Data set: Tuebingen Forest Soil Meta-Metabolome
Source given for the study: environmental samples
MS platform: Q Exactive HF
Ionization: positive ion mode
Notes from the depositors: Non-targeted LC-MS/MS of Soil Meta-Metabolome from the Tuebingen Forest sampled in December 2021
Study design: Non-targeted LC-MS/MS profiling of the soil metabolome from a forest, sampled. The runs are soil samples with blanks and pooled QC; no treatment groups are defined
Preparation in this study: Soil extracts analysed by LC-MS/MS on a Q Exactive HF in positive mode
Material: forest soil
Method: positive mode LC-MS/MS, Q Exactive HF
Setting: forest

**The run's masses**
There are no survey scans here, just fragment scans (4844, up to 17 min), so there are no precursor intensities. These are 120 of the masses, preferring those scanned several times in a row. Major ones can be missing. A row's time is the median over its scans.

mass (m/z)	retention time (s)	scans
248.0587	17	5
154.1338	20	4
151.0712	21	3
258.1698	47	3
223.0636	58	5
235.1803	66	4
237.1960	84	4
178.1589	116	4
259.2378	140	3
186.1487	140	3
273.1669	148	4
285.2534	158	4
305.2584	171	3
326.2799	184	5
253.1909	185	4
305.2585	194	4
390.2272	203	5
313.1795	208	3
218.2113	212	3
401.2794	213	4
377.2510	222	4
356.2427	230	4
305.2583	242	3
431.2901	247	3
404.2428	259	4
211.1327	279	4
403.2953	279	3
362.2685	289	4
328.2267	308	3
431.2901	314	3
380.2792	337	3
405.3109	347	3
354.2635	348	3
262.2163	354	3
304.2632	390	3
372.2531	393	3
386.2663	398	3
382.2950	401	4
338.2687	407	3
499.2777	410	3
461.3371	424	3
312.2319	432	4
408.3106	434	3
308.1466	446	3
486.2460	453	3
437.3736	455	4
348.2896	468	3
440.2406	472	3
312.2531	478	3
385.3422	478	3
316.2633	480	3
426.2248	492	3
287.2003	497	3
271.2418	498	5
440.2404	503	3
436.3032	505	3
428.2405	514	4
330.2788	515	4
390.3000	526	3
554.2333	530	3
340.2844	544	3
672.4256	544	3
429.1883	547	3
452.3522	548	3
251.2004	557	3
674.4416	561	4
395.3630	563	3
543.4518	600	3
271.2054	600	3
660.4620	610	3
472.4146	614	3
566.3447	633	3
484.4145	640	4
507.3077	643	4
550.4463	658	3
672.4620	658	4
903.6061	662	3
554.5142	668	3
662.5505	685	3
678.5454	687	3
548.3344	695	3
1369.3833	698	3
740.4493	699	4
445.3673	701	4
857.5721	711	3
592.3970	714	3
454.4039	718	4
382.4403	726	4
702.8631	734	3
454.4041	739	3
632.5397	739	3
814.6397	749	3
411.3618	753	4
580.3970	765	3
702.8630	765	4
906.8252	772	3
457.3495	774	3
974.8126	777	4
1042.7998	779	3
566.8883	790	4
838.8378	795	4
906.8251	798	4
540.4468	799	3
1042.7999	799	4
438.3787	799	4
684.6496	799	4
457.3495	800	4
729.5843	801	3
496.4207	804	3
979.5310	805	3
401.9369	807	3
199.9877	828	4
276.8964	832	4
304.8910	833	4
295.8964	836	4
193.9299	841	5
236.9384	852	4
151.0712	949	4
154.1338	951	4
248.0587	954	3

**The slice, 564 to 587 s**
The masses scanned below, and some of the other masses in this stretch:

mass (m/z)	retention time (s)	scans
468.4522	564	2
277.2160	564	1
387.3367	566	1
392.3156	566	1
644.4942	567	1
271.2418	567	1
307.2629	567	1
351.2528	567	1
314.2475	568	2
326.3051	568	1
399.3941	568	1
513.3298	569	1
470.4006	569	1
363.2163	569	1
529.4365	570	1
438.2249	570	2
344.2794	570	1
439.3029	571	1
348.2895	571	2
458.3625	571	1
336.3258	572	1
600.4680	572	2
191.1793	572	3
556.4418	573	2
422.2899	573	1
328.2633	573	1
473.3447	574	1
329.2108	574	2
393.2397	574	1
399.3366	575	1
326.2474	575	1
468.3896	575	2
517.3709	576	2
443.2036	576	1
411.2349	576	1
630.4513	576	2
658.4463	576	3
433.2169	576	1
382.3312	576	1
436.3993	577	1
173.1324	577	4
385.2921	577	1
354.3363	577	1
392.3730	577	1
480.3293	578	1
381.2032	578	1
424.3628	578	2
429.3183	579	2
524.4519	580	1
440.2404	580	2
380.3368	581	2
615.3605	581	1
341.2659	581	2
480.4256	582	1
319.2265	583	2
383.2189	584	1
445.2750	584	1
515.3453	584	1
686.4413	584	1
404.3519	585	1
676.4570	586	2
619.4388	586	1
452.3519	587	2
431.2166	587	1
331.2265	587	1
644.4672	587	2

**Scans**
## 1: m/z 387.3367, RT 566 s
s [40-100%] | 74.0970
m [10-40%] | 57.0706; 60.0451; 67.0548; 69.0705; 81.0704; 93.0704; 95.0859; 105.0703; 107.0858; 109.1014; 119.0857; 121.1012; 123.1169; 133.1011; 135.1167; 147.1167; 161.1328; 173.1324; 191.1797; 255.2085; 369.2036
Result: Best ion formula, uncertain: C25H43N2O+. This spectrum alone may not be enough to confirm it.
Assigned peaks:
m/z 191.1797 C14H23+
m/z 161.1328 C12H17+
m/z 119.0857 C9H11+
m/z 109.1014 C8H13+
m/z 107.0858 C8H11+
m/z 105.0703 C8H9+
m/z 95.0859 C7H11+
m/z 93.0704 C7H9+
m/z 81.0704 C6H9+
m/z 74.0970 C4H12N+
m/z 69.0705 C5H9+
m/z 67.0548 C5H7+
m/z 60.0451 C2H6NO+
m/z 57.0706 C4H9+

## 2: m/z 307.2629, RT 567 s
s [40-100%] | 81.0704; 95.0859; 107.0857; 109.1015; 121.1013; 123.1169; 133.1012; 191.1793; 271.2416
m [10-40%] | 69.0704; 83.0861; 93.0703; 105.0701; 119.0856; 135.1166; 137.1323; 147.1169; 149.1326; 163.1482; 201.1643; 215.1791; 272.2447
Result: The ion is C20H35O2+.
Assigned peaks:
m/z 271.2416 C20H31+ loss of 2 H2O
m/z 191.1793 C14H23+
m/z 163.1482 C12H19+
m/z 149.1326 C11H17+
m/z 137.1323 C10H17+
m/z 119.0856 C9H11+
m/z 109.1015 C8H13+
m/z 107.0857 C8H11+
m/z 105.0701 C8H9+
m/z 95.0859 C7H11+
m/z 93.0703 C7H9+
m/z 83.0861 C6H11+
m/z 81.0704 C6H9+
m/z 69.0704 C5H9+

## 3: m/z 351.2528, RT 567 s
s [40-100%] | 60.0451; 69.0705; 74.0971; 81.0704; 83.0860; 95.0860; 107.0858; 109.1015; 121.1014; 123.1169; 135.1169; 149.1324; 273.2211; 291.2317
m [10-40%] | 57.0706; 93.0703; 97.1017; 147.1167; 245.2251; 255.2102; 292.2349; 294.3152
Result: C21H35O4+; most likely C21H34O4 as [M+H]+. No structure assigned. Class: Prenol lipids.
Assigned peaks:
m/z 291.2317 C19H31O2+ loss of C2H4O2
m/z 273.2211 C19H29O+ loss of C2H6O3
m/z 255.2102 C19H27+
m/z 149.1324 C11H17+
m/z 109.1015 C8H13+
m/z 107.0858 C8H11+
m/z 97.1017 C7H13+
m/z 95.0860 C7H11+
m/z 93.0703 C7H9+
m/z 83.0860 C6H11+
m/z 81.0704 C6H9+
m/z 69.0705 C5H9+
m/z 57.0706 C4H9+

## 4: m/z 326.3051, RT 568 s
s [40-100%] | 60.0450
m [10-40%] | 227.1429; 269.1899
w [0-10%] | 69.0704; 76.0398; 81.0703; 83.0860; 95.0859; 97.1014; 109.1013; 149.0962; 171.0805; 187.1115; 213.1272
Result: The ion is C20H40NO2+.
Assigned peaks:
m/z 149.0962 C10H13O+
m/z 109.1013 C8H13+
m/z 97.1014 C7H13+
m/z 95.0859 C7H11+
m/z 83.0860 C6H11+
m/z 81.0703 C6H9+
m/z 76.0398 C2H6NO2+
m/z 69.0704 C5H9+
m/z 60.0450 C2H6NO+

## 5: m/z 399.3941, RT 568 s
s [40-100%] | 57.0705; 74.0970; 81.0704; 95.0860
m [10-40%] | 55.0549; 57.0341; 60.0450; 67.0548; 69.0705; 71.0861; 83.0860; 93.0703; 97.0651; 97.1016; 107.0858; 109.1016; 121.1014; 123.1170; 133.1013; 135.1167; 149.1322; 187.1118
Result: By mass alone: 149.1322 C11H17+, 109.1016 C8H13+, 107.0858 C8H11+, 97.1016 C7H13+, 97.0651 C6H9O+, 95.0860 C7H11+, 93.0703 C7H9+, 83.0860 C6H11+, 81.0704 C6H9+.

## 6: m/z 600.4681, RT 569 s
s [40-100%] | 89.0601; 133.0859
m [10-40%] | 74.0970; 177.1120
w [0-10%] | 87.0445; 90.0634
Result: [M+NH4]+ of C30H62O10: Polidocanol, CCCCCCCCCCCCOCCOCCOCCOCCOCCOCCOCCOCCOCCO, or an isomer much like it.
Ranked candidates for C30H62O10 [M+NH4]+:
Polidocanol, CCCCCCCCCCCCOCCOCCOCCOCCOCCOCCOCCOCCOCCO: 0.43
none of these: 0.57
Assigned peaks:
m/z 177.1120 C8H17O4+
m/z 89.0601 C4H9O2+
m/z 87.0445 C4H7O2+

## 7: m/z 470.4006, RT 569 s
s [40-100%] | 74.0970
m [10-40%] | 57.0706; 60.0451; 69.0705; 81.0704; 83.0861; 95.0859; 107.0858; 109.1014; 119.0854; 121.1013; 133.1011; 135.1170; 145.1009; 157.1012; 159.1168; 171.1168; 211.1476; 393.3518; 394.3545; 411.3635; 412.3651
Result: By mass alone: 171.1168 C13H15+, 157.1012 C12H13+, 119.0854 C9H11+, 109.1014 C8H13+, 107.0858 C8H11+, 95.0859 C7H11+.

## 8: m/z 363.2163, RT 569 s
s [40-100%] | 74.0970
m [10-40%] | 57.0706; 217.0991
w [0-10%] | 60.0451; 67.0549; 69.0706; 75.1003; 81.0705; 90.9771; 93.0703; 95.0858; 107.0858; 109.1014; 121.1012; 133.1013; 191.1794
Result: Best ion formula, uncertain: C21H31O5+. Some main peaks are unassigned, so the spectrum may be mixed.

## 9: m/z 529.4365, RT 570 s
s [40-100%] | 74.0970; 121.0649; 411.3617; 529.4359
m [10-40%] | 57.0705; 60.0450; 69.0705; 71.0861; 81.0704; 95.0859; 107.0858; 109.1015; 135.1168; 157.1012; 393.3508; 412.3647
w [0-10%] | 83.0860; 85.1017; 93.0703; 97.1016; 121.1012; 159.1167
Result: Best ion formula, uncertain: C33H57N2O3+. Another ion of the same compound would help confirm this.
Assigned peaks:
m/z 529.4359 C33H57N2O3+ (precursor)
m/z 411.3617 C29H47O+
m/z 393.3508 C29H45+
m/z 157.1012 C12H13+
m/z 121.0649 C8H9O+
m/z 109.1015 C8H13+
m/z 107.0858 C8H11+
m/z 97.1016 C7H13+
m/z 95.0859 C7H11+
m/z 93.0703 C7H9+
m/z 85.1017 C6H13+
m/z 83.0860 C6H11+
m/z 81.0704 C6H9+
m/z 74.0970 C4H12N+
m/z 71.0861 C5H11+
m/z 69.0705 C5H9+
m/z 60.0450 C2H6NO+
m/z 57.0705 C4H9+

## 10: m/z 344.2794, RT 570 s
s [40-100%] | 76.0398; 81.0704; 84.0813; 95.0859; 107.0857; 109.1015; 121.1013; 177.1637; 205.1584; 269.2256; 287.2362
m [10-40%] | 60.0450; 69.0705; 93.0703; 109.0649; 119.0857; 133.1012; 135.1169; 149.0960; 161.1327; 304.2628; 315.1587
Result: The ion is C19H38NO4+. A better scan would help confirm this.
Assigned peaks:
m/z 177.1637 C13H21+
m/z 161.1327 C12H17+
m/z 149.0960 C10H13O+
m/z 119.0857 C9H11+
m/z 109.1015 C8H13+
m/z 109.0649 C7H9O+
m/z 107.0857 C8H11+
m/z 95.0859 C7H11+
m/z 93.0703 C7H9+
m/z 84.0813 C5H10N+
m/z 81.0704 C6H9+
m/z 76.0398 C2H6NO2+
m/z 69.0705 C5H9+
m/z 60.0450 C2H6NO+

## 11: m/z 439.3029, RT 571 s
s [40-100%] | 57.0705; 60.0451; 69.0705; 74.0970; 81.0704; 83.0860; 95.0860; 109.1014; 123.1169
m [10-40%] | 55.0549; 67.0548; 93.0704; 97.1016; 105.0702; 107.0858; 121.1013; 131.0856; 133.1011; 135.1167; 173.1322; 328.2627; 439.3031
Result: By mass alone: 109.1014 C8H13+, 107.0858 C8H11+, 105.0702 C8H9+, 97.1016 C7H13+, 95.0860 C7H11+, 93.0704 C7H9+, 83.0860 C6H11+.

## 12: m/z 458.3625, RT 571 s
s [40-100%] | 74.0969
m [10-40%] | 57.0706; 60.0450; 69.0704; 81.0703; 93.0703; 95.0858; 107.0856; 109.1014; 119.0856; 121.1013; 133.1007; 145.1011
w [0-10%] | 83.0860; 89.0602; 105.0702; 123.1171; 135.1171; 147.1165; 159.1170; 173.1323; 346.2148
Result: The ion is C29H48NO3+.
Assigned peaks:
m/z 119.0856 C9H11+
m/z 109.1014 C8H13+
m/z 107.0856 C8H11+
m/z 105.0702 C8H9+
m/z 95.0858 C7H11+
m/z 93.0703 C7H9+
m/z 83.0860 C6H11+
m/z 81.0703 C6H9+
m/z 69.0704 C5H9+
m/z 57.0706 C4H9+

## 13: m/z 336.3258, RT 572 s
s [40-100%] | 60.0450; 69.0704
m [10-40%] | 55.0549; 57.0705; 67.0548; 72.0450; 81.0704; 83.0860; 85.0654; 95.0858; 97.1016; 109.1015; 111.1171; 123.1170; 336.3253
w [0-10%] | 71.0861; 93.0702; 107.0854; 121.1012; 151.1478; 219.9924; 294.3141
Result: C22H42NO+; most likely C22H41NO as [M+H]+. No structure assigned.
Assigned peaks:
m/z 336.3253 C22H42NO+ (precursor)
m/z 151.1478 C11H19+
m/z 111.1171 C8H15+
m/z 109.1015 C8H13+
m/z 107.0854 C8H11+
m/z 97.1016 C7H13+
m/z 95.0858 C7H11+
m/z 93.0702 C7H9+
m/z 85.0654 C5H9O+
m/z 83.0860 C6H11+
m/z 81.0704 C6H9+
m/z 72.0450 C3H6NO+
m/z 71.0861 C5H11+
m/z 69.0704 C5H9+
m/z 67.0548 C5H7+
m/z 60.0450 C2H6NO+
m/z 57.0705 C4H9+
m/z 55.0549 C4H7+

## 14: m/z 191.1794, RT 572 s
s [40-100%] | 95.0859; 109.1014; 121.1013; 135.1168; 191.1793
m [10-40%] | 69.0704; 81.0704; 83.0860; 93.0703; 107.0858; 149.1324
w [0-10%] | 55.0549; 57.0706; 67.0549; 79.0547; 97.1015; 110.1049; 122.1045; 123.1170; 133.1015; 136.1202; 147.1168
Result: The ion is C14H23+. Possibly formed in the source.
Assigned peaks:
m/z 191.1793 C14H23+ (precursor)
m/z 149.1324 C11H17+ loss of C3H6
m/z 109.1014 C8H13+ loss of C6H10
m/z 107.0858 C8H11+ loss of C6H12
m/z 97.1015 C7H13+ loss of C7H10
m/z 95.0859 C7H11+ loss of C7H12
m/z 93.0703 C7H9+ loss of C7H14
m/z 83.0860 C6H11+
m/z 81.0704 C6H9+
m/z 79.0547 C6H7+
m/z 69.0704 C5H9+
m/z 67.0549 C5H7+
m/z 57.0706 C4H9+
m/z 55.0549 C4H7+

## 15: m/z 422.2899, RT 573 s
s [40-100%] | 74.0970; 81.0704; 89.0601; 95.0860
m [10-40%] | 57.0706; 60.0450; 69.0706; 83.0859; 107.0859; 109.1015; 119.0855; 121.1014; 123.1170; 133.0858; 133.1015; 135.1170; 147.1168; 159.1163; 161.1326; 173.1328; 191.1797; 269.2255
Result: The ion is C24H40NO5+.
Assigned peaks:
m/z 191.1797 C14H23+
m/z 161.1326 C12H17+
m/z 119.0855 C9H11+
m/z 109.1015 C8H13+
m/z 107.0859 C8H11+
m/z 95.0860 C7H11+
m/z 83.0859 C6H11+
m/z 81.0704 C6H9+
m/z 69.0706 C5H9+
m/z 57.0706 C4H9+

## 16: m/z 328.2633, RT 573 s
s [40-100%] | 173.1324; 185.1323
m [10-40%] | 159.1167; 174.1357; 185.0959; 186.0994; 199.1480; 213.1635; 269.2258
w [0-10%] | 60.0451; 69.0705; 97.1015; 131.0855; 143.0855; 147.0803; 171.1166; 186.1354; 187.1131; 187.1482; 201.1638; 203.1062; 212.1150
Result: The ion is C22H34NO+.
Assigned peaks:
m/z 269.2258 C20H29+ loss of C2H5NO
m/z 213.1635 C16H21+
m/z 201.1638 C15H21+
m/z 199.1480 C15H19+
m/z 187.1482 C14H19+
m/z 185.1323 C14H17+
m/z 185.0959 C13H13O+
m/z 171.1166 C13H15+
m/z 147.0803 C10H11O+
m/z 143.0855 C11H11+
m/z 97.1015 C7H13+
m/z 69.0705 C5H9+
m/z 60.0451 C2H6NO+

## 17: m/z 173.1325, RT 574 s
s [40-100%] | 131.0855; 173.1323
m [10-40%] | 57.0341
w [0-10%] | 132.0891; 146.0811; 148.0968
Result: The ion is C13H17+.

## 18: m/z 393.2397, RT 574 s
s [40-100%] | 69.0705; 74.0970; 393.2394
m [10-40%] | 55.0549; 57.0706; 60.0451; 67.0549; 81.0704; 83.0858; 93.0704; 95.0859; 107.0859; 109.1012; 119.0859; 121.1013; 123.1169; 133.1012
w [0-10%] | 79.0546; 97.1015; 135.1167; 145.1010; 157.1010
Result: C24H34NaO3+; most likely C24H34O3 as [M+Na]+. No structure assigned. Another ion of the same compound would help confirm this.
Assigned peaks:
m/z 393.2394 C24H34NaO3+ (precursor)
m/z 157.1010 C12H13+
m/z 119.0859 C9H11+
m/z 109.1012 C8H13+
m/z 107.0859 C8H11+
m/z 97.1015 C7H13+
m/z 95.0859 C7H11+
m/z 93.0704 C7H9+
m/z 83.0858 C6H11+
m/z 81.0704 C6H9+
m/z 79.0546 C6H7+
m/z 69.0705 C5H9+
m/z 67.0549 C5H7+
m/z 57.0706 C4H9+
m/z 55.0549 C4H7+

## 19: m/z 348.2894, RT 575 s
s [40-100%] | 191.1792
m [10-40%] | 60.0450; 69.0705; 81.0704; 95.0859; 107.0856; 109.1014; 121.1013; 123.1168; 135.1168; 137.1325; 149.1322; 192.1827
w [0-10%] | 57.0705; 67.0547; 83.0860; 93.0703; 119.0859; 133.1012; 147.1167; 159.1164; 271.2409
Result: The ion is C22H38NO2+.
Assigned peaks:
m/z 191.1792 C14H23+
m/z 149.1322 C11H17+
m/z 137.1325 C10H17+
m/z 119.0859 C9H11+
m/z 109.1014 C8H13+
m/z 107.0856 C8H11+
m/z 95.0859 C7H11+
m/z 93.0703 C7H9+
m/z 83.0860 C6H11+
m/z 81.0704 C6H9+
m/z 69.0705 C5H9+
m/z 67.0547 C5H7+
m/z 60.0450 C2H6NO+
m/z 57.0705 C4H9+

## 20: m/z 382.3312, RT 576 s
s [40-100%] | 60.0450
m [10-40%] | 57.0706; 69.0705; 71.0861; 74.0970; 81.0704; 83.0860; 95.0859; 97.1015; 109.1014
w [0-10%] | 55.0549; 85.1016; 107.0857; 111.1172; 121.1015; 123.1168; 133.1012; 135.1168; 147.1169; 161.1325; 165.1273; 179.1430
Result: The ion is C23H44NO3+.
Assigned peaks:
m/z 179.1430 C12H19O+
m/z 165.1273 C11H17O+
m/z 161.1325 C12H17+
m/z 111.1172 C8H15+
m/z 109.1014 C8H13+
m/z 107.0857 C8H11+
m/z 97.1015 C7H13+
m/z 95.0859 C7H11+
m/z 85.1016 C6H13+
m/z 83.0860 C6H11+
m/z 81.0704 C6H9+
m/z 74.0970 C4H12N+
m/z 71.0861 C5H11+
m/z 69.0705 C5H9+
m/z 60.0450 C2H6NO+
m/z 57.0706 C4H9+
m/z 55.0549 C4H7+

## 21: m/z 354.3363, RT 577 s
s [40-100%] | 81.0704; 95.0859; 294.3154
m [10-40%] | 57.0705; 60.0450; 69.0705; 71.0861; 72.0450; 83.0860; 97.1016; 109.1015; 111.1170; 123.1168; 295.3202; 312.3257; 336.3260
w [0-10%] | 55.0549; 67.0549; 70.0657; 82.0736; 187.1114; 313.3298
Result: C22H44NO2+; most likely C22H43NO2 as [M+H]+. No structure assigned.
Assigned peaks:
m/z 336.3260 C22H42NO+ loss of H2O
m/z 312.3257 C20H42NO+ loss of C2H2O
m/z 294.3154 C20H40N+ loss of C2H4O2
m/z 111.1170 C8H15+
m/z 109.1015 C8H13+
m/z 97.1016 C7H13+
m/z 95.0859 C7H11+
m/z 83.0860 C6H11+
m/z 81.0704 C6H9+
m/z 72.0450 C3H6NO+
m/z 71.0861 C5H11+
m/z 70.0657 C4H8N+
m/z 69.0705 C5H9+
m/z 67.0549 C5H7+
m/z 60.0450 C2H6NO+
m/z 57.0705 C4H9+
m/z 55.0549 C4H7+

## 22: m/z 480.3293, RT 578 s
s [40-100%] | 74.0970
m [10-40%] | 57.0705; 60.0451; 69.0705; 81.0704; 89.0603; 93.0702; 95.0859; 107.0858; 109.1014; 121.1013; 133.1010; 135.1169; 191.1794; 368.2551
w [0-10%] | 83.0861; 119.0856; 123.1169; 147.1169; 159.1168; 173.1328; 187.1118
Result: The ion is C25H47NNaO6+. Another ion of the same compound would help confirm this.
Assigned peaks:
m/z 191.1794 C14H23+
m/z 187.1118 C13H15O+
m/z 119.0856 C9H11+
m/z 109.1014 C8H13+
m/z 107.0858 C8H11+
m/z 95.0859 C7H11+
m/z 93.0702 C7H9+
m/z 83.0861 C6H11+
m/z 81.0704 C6H9+
m/z 74.0970 C4H12N+
m/z 69.0705 C5H9+
m/z 60.0451 C2H6NO+
m/z 57.0705 C4H9+

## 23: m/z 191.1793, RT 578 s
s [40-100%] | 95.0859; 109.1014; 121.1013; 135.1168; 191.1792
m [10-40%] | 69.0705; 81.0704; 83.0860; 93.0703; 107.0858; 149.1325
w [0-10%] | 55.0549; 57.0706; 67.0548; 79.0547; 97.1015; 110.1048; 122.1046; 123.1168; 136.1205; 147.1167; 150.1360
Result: The ion is C14H23+.
Assigned peaks:
m/z 191.1792 C14H23+ (precursor)
m/z 149.1325 C11H17+ loss of C3H6
m/z 109.1014 C8H13+ loss of C6H10
m/z 107.0858 C8H11+ loss of C6H12
m/z 97.1015 C7H13+ loss of C7H10
m/z 95.0859 C7H11+ loss of C7H12
m/z 93.0703 C7H9+ loss of C7H14
m/z 83.0860 C6H11+
m/z 81.0704 C6H9+
m/z 79.0547 C6H7+
m/z 69.0705 C5H9+
m/z 67.0548 C5H7+
m/z 57.0706 C4H9+
m/z 55.0549 C4H7+

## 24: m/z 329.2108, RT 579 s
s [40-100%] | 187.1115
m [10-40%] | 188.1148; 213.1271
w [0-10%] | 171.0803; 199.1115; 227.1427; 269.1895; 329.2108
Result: The ion is C21H29O3+.
Assigned peaks:
m/z 329.2108 C21H29O3+ (precursor)
m/z 269.1895 C19H25O+ loss of C2H4O2
m/z 227.1427 C16H19O+
m/z 213.1271 C15H17O+
m/z 199.1115 C14H15O+
m/z 187.1115 C13H15O+
m/z 171.0803 C12H11O+

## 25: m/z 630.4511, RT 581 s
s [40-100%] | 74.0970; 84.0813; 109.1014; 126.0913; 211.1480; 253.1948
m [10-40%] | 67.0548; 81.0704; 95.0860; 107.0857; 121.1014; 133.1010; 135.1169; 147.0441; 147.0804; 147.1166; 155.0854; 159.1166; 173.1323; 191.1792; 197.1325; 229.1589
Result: By mass alone: 155.0854 C12H11+, 126.0913 C7H12NO+, 109.1014 C8H13+, 107.0857 C8H11+, 95.0860 C7H11+, 84.0813 C5H10N+, 81.0704 C6H9+. Possible markers: 84.0813 (lysine or pipecolate immonium).

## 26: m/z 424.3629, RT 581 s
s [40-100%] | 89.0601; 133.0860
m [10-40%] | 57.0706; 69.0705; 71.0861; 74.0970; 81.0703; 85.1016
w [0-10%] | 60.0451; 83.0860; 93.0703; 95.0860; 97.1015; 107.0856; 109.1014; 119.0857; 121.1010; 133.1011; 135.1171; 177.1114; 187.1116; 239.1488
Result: The ion is C22H50NO6+. Class: Organooxygen compounds.
Assigned peaks:
m/z 239.1488 C10H23O6+
m/z 119.0857 C9H11+
m/z 109.1014 C8H13+
m/z 107.0856 C8H11+
m/z 97.1015 C7H13+
m/z 95.0860 C7H11+
m/z 93.0703 C7H9+
m/z 85.1016 C6H13+
m/z 83.0860 C6H11+
m/z 81.0703 C6H9+
m/z 71.0861 C5H11+
m/z 69.0705 C5H9+
m/z 57.0706 C4H9+

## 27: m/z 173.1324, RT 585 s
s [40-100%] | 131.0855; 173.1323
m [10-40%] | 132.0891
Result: The ion is C13H17+.

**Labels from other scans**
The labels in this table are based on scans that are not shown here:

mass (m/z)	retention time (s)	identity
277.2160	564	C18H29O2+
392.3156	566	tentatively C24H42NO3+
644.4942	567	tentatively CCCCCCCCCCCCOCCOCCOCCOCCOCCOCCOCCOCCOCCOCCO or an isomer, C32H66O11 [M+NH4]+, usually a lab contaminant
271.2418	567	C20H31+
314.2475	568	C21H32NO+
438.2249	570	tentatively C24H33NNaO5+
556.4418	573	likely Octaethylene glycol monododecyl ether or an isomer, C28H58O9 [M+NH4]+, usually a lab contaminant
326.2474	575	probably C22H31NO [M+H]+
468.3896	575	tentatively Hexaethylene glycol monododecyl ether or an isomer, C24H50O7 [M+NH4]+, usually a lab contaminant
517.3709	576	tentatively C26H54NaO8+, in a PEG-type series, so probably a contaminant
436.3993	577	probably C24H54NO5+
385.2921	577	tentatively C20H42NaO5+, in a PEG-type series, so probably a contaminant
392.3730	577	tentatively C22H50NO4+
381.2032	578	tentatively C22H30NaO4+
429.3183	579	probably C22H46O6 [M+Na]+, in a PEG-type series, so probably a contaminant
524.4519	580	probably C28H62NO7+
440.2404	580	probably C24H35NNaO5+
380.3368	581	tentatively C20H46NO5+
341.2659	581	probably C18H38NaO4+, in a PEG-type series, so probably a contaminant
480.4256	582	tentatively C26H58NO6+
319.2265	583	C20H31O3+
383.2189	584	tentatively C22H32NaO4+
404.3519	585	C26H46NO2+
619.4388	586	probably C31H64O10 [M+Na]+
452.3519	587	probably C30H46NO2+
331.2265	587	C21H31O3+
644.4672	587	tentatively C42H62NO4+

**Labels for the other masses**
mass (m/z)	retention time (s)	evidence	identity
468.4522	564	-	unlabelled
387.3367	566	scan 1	tentatively C25H43N2O+
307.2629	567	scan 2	C20H35O2+
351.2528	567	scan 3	probably C21H34O4 [M+H]+
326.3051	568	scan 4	C20H40NO2+
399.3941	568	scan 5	unlabelled
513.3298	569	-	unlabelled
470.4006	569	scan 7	unlabelled
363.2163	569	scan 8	tentatively C21H31O5+ (the spectrum may be mixed)
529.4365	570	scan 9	tentatively C33H57N2O3+
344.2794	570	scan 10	probably C19H38NO4+
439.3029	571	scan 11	unlabelled
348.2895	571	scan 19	C22H38NO2+
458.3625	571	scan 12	C29H48NO3+
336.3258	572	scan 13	probably C22H41NO [M+H]+
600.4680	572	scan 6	Polidocanol or an isomer, C30H62O10 [M+NH4]+, usually a lab contaminant
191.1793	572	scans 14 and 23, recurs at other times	C14H23+ (perhaps background, or a peak's tail)
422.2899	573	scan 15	C24H40NO5+
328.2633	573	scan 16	C22H34NO+
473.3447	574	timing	probably [M+Na]+ of the molecule that gives 468.3896 (tentatively Hexaethylene glycol monododecyl ether or an isomer), usually a lab contaminant
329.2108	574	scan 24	C21H29O3+
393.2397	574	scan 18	probably C24H34O3 [M+Na]+
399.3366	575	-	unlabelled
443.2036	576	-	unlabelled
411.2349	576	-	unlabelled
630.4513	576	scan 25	unlabelled
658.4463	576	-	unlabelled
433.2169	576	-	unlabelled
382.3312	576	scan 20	C23H44NO3+
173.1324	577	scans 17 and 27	C13H17+
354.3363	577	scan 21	probably C22H43NO2 [M+H]+
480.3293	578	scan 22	probably C25H47NNaO6+
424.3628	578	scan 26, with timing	probably [M+NH4]+ of the molecule that gives 429.3183 (C22H46O6), in a PEG-type series, so probably a contaminant
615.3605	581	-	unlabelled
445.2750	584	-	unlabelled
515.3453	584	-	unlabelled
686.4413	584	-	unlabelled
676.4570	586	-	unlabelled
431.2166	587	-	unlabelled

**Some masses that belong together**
- At 575 s, 2 masses probably come from one molecule, tentatively Hexaethylene glycol monododecyl ether or an isomer (C24H50O7), usually a lab contaminant: 468.3896 [M+NH4]+ and 473.3447 [M+Na]+.
- At 579 s, 2 masses probably come from one molecule, C22H46O6, in a PEG-type series, so probably a contaminant: 429.3183 [M+Na]+ and 424.3628 [M+NH4]+.